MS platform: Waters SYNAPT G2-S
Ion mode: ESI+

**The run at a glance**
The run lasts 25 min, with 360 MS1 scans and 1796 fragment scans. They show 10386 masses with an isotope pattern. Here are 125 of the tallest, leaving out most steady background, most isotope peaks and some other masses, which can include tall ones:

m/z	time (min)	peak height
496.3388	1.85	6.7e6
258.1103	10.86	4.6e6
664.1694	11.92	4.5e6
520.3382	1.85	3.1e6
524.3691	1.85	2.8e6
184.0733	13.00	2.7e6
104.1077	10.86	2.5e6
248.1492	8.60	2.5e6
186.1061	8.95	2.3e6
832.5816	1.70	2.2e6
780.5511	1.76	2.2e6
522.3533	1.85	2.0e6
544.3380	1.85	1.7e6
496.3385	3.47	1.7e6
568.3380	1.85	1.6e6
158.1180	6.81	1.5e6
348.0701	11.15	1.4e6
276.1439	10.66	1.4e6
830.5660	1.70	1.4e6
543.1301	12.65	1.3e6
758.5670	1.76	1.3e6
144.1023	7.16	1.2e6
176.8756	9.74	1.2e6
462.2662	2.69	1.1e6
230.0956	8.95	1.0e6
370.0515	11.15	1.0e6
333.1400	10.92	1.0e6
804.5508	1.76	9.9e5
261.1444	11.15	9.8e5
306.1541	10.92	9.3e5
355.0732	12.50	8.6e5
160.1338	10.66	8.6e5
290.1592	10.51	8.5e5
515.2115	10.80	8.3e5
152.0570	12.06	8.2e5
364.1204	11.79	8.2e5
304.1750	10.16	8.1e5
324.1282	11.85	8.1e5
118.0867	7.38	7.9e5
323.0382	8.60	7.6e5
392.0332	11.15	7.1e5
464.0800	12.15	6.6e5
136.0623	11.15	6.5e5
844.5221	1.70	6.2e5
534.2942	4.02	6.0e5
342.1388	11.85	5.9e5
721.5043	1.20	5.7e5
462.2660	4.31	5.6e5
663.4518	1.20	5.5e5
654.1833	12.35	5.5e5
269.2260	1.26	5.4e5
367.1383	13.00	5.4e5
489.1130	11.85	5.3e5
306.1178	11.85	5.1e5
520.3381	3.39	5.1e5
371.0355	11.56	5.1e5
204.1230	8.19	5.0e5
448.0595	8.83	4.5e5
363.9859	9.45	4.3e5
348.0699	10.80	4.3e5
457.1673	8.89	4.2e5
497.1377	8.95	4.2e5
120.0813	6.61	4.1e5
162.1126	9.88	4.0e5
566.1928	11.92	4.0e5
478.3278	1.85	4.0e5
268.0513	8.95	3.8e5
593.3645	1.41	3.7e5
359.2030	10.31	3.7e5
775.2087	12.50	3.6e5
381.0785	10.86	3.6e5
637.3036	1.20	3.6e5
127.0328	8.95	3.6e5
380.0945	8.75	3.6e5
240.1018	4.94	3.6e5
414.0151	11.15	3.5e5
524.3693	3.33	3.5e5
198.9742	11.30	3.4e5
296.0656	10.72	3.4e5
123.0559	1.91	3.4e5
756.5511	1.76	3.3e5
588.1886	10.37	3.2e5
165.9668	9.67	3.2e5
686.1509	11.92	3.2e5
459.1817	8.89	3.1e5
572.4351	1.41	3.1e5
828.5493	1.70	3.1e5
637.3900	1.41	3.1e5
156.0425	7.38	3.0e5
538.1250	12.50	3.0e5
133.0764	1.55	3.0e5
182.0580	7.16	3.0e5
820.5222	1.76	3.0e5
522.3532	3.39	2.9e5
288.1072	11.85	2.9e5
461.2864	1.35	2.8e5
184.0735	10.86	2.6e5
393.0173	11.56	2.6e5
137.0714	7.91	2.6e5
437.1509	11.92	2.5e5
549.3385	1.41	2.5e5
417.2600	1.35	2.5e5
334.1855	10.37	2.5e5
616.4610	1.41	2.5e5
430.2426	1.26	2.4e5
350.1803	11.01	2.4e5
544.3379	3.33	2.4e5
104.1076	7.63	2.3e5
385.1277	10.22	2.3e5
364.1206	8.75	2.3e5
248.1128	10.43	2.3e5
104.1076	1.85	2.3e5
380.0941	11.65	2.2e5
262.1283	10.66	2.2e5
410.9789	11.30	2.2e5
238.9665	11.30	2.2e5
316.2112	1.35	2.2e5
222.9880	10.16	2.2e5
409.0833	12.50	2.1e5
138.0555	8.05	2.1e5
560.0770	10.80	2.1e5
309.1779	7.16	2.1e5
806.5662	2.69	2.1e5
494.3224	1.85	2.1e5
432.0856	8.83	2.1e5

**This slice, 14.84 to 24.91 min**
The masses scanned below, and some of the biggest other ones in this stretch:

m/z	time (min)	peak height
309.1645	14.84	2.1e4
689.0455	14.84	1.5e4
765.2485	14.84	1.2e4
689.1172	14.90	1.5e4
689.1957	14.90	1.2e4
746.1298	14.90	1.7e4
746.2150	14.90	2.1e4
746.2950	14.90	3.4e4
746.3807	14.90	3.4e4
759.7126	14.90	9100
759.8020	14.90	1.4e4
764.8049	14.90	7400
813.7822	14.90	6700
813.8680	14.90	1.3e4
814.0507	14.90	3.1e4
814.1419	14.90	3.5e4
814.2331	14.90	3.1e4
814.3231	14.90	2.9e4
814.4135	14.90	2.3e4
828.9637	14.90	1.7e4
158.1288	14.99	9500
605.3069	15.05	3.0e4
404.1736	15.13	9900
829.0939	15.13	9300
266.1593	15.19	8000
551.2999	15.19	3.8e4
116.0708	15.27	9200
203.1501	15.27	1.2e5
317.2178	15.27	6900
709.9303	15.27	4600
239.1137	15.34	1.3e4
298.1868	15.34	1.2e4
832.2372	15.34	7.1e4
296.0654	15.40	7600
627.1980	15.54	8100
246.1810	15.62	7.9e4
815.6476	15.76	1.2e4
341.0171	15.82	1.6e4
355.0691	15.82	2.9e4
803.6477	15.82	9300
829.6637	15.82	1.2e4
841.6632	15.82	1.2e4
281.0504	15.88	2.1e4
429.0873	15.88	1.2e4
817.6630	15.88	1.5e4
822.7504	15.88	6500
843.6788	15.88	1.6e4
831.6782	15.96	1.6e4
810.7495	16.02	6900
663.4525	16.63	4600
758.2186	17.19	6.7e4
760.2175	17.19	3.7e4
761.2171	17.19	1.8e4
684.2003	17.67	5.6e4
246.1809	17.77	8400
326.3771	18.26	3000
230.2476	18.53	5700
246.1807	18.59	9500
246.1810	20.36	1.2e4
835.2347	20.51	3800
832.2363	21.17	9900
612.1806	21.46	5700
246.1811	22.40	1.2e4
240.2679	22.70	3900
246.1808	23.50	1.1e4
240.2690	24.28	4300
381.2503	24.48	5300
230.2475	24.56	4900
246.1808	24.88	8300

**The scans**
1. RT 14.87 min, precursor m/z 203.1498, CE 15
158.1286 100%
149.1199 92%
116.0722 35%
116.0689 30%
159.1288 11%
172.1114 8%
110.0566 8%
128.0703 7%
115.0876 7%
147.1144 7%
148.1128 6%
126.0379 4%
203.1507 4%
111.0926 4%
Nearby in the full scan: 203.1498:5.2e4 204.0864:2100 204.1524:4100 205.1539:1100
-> The ion is C8H19N4O2+. This scan alone may not settle the call.

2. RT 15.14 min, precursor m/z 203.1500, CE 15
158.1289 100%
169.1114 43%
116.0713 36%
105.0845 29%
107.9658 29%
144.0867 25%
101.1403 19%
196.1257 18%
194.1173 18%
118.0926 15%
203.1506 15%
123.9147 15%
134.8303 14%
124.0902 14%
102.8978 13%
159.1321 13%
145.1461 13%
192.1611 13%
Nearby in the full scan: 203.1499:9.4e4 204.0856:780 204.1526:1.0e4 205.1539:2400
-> Losses from the precursor: CH3NO to 158.1289. By mass alone: 158.1289 C7H16N3O+, 116.0713 C5H10NO2+.

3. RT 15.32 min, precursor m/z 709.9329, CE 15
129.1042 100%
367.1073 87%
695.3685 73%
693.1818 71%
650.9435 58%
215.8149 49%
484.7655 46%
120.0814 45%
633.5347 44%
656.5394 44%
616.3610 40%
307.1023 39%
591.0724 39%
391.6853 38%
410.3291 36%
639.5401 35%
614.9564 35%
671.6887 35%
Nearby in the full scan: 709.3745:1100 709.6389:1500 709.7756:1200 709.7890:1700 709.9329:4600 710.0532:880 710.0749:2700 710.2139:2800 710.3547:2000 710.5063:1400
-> By mass alone: 120.0814 C8H10N+. The spectrum may be mixed.

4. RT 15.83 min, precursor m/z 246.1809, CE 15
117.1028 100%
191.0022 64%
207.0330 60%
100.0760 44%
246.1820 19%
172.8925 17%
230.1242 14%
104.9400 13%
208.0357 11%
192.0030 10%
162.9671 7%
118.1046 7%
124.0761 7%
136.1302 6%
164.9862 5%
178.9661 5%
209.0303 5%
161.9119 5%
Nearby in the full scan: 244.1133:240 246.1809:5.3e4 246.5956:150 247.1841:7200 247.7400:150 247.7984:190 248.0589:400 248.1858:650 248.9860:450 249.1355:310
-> By mass alone: 117.1028 C5H13N2O+, 100.0760 C5H10NO+.

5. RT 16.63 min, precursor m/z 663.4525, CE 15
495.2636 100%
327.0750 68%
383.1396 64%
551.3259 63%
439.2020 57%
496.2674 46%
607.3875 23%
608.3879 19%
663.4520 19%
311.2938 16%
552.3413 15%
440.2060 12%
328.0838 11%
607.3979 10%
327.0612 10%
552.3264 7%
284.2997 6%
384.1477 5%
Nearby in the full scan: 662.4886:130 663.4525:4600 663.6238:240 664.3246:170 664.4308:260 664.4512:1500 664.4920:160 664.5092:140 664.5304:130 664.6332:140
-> The ion is C42H64O4P+. This scan alone may not settle the call.

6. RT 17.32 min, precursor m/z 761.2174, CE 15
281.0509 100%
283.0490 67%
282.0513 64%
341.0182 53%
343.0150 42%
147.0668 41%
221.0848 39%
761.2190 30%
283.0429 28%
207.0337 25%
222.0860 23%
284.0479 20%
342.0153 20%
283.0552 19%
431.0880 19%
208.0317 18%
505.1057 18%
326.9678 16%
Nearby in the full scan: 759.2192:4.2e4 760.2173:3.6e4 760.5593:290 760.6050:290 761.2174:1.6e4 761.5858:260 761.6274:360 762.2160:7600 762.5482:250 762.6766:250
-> By mass alone: 147.0668 C7H7N4+.

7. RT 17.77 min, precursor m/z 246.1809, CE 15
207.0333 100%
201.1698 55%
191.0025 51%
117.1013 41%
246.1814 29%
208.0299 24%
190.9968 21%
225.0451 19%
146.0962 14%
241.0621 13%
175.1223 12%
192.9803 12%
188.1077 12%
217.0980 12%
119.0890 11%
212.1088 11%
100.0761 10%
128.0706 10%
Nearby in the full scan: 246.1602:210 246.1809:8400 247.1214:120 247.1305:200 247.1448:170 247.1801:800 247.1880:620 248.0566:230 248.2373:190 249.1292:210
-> By mass alone: 100.0761 C5H10NO+.

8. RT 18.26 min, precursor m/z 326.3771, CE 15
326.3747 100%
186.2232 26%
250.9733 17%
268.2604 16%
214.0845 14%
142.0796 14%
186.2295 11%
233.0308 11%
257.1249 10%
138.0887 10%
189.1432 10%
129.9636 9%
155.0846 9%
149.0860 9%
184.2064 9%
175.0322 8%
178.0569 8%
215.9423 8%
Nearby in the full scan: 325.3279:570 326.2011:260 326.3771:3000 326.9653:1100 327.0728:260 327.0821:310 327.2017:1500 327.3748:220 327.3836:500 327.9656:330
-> Best ion formula, uncertain: C22H48N+. The spectrum may be mixed.

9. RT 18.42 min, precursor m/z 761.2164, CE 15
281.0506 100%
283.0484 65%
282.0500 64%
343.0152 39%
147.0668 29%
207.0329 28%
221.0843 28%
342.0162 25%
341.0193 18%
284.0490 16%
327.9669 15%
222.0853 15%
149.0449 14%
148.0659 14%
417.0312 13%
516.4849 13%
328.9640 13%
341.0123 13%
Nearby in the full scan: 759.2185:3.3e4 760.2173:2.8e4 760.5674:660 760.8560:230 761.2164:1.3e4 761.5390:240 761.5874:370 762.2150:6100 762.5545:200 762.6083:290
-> By mass alone: 149.0449 C5H9O5+, 147.0668 C7H7N4+.

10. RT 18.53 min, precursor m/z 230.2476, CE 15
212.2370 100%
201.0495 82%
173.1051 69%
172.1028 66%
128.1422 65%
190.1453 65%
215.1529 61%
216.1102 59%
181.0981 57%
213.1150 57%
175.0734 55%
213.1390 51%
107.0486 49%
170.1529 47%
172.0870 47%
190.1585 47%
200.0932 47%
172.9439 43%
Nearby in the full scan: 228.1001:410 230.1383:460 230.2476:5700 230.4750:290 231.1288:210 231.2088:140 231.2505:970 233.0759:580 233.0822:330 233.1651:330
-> Best ion formula, uncertain: C14H32NO+. Much of the strong signal is not assigned to this ion.

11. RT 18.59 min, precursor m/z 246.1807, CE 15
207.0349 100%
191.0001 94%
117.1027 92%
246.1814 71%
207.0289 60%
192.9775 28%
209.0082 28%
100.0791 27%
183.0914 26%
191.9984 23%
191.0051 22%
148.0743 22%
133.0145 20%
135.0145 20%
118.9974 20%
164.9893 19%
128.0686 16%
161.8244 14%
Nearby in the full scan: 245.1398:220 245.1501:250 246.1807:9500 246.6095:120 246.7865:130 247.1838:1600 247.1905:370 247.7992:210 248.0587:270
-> By mass alone: 117.1027 C5H13N2O+.

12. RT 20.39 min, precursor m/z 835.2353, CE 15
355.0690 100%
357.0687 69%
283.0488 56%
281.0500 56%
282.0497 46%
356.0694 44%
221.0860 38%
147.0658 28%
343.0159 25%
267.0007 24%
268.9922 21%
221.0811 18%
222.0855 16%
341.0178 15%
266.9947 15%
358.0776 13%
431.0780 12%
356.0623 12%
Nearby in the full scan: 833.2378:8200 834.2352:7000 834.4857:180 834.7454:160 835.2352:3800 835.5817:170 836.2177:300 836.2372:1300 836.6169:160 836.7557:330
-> By mass alone: 147.0658 C6H11O4+.

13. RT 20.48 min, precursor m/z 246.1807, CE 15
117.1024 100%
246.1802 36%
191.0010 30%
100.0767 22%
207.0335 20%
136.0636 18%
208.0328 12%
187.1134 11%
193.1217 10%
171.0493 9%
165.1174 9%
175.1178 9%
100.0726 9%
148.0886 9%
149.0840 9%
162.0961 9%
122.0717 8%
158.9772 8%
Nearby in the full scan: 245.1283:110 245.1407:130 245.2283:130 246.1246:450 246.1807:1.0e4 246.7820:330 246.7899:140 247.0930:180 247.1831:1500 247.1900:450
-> By mass alone: 117.1024 C5H13N2O+, 100.0767 C5H10NO+.

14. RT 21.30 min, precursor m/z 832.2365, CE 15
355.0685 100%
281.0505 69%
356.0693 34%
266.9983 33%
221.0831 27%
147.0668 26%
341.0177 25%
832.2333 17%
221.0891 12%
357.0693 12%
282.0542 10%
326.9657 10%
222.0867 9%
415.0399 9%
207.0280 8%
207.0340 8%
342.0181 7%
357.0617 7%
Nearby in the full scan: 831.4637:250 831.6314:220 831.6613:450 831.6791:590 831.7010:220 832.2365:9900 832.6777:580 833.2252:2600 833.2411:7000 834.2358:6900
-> By mass alone: 147.0668 C7H7N4+.

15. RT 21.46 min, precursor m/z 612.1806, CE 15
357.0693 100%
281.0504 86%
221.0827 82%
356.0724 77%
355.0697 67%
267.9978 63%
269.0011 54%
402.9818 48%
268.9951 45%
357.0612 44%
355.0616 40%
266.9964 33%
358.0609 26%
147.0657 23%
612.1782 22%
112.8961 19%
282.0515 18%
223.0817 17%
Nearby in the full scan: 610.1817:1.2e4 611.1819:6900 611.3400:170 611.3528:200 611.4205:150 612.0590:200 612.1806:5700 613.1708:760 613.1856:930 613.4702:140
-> By mass alone: 147.0657 C6H11O4+.

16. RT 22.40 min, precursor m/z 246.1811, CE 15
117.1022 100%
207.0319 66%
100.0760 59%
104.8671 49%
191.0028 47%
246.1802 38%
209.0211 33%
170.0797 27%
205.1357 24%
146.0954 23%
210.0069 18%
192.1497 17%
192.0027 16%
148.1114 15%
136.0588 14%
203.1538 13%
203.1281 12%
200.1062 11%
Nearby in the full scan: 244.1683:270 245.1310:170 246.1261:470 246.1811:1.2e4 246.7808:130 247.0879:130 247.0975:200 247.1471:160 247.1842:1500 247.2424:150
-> Losses from the precursor: 3 H2O to 192.1497. By mass alone: 117.1022 C5H13N2O+, 100.0760 C5H10NO+.

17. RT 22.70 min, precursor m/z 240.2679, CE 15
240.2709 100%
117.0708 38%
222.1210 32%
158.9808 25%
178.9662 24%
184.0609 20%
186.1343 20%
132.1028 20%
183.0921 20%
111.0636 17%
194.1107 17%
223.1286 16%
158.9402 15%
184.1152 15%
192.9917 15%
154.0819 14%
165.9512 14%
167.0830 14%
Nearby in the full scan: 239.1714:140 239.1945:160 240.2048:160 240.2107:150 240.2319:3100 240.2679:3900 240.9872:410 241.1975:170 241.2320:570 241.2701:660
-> Not annotated. The spectrum may be mixed.

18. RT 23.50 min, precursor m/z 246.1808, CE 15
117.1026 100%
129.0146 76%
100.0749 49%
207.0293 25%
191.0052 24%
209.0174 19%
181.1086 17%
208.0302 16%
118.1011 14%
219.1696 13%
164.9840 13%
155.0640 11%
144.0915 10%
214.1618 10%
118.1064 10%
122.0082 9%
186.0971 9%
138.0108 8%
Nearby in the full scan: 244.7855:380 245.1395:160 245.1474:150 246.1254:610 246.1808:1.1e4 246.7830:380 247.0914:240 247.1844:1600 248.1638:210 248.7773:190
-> By mass alone: 117.1026 C5H13N2O+.

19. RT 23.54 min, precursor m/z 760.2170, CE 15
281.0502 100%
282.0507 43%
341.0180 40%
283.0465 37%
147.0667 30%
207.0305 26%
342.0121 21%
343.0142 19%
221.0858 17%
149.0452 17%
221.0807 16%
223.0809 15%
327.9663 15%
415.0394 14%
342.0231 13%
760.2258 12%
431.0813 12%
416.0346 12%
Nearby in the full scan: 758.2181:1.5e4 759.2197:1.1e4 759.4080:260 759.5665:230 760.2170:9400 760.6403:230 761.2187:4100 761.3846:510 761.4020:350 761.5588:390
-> Reads as siloxane background ion. (p = 0.95)

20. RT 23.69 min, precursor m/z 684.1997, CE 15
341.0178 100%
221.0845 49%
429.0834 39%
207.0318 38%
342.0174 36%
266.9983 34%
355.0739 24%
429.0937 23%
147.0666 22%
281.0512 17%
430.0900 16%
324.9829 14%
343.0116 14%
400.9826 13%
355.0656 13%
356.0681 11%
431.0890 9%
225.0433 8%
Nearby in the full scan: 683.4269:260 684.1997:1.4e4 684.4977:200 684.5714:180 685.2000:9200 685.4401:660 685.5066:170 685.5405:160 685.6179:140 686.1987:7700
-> Reads as siloxane background ion. (p = 0.95)

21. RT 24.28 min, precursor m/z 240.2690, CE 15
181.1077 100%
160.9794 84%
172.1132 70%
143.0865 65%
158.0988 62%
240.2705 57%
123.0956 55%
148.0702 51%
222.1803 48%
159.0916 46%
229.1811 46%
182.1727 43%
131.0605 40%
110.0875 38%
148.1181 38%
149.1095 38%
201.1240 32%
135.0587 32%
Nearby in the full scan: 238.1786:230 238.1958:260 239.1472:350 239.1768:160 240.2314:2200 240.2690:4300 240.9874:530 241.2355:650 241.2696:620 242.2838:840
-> Unknown.

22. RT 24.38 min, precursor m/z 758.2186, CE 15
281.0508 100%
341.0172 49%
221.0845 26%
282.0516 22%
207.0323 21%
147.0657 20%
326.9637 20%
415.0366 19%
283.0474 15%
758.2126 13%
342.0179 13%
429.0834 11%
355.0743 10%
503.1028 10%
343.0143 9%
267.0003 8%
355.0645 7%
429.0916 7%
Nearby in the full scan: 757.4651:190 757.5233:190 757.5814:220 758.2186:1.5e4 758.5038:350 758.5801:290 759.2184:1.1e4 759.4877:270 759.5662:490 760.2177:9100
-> Reads as siloxane background ion. (p = 0.95)

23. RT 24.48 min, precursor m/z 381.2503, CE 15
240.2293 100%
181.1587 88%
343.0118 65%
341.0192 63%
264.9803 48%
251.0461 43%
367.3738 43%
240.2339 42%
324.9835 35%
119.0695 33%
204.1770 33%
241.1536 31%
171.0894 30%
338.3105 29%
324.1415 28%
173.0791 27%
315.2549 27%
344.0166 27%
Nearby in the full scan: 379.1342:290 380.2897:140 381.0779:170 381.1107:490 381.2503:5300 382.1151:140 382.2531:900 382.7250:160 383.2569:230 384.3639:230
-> Losses from the precursor: C2H8NO4P to 240.2339.

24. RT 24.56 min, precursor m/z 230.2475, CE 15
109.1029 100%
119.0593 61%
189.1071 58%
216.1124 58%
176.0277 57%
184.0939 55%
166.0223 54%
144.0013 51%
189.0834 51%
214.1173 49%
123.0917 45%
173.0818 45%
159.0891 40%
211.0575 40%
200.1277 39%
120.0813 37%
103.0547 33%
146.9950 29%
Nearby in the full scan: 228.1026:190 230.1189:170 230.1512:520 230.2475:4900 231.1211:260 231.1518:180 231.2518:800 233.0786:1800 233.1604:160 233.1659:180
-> Best ion formula, uncertain: C14H32NO+. Much of the strong signal is not assigned to this ion.

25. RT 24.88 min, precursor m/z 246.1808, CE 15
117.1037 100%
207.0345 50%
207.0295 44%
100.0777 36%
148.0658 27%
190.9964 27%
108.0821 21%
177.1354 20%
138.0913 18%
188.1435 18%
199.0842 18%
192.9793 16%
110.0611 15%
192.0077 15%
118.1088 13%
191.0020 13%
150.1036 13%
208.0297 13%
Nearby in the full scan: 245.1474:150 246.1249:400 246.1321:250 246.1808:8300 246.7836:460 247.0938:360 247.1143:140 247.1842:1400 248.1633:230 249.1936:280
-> No annotation.

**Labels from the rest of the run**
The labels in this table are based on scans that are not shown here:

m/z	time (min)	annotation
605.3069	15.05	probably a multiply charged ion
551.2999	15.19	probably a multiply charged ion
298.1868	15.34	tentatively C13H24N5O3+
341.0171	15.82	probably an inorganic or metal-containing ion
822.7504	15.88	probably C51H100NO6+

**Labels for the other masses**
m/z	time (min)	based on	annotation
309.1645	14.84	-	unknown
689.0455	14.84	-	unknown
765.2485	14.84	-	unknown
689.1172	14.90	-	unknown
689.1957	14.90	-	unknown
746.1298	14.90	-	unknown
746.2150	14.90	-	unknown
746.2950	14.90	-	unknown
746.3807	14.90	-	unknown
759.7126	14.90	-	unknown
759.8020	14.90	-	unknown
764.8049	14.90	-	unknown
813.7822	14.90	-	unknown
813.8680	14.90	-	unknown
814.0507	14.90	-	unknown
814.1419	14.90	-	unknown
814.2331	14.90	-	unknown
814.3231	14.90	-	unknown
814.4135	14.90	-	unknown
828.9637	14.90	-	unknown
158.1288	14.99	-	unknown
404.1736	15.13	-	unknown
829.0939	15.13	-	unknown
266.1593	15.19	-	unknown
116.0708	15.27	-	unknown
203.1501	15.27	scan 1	probably C8H19N4O2+
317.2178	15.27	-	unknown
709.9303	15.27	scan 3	unknown
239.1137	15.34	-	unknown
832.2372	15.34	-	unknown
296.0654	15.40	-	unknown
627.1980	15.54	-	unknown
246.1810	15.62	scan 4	unknown
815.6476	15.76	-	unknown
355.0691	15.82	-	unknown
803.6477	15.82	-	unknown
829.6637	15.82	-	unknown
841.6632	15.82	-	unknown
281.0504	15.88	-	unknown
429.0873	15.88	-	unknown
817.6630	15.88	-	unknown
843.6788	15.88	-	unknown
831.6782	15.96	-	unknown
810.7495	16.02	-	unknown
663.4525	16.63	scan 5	probably C42H64O4P+
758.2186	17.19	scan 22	probably a siloxane background ion
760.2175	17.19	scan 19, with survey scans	probably an isotope peak of 758.2186
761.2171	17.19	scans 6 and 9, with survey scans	probably an isotope peak of 758.2186
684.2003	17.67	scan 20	probably a siloxane background ion
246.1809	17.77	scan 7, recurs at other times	unknown (perhaps background, or a peak's tail)
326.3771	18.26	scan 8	tentatively C22H48N+ (the spectrum may be mixed)
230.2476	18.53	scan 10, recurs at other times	tentatively C14H32NO+ (the spectrum may be mixed) (perhaps background, or a peak's tail)
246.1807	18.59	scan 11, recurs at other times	unknown (perhaps background, or a peak's tail)
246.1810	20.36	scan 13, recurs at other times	unknown (perhaps background, or a peak's tail)
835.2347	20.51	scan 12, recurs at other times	unknown (perhaps background, or a peak's tail)
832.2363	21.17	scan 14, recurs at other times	unknown (perhaps background, or a peak's tail)
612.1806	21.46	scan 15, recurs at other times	unknown (perhaps background, or a peak's tail)
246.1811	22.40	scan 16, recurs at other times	unknown (perhaps background, or a peak's tail)
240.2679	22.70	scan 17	unknown
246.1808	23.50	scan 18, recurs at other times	unknown (perhaps background, or a peak's tail)
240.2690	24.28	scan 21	unknown
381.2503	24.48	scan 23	unknown
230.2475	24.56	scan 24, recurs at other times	tentatively C14H32NO+ (the spectrum may be mixed) (perhaps background, or a peak's tail)
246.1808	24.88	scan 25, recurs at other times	unknown (perhaps background, or a peak's tail)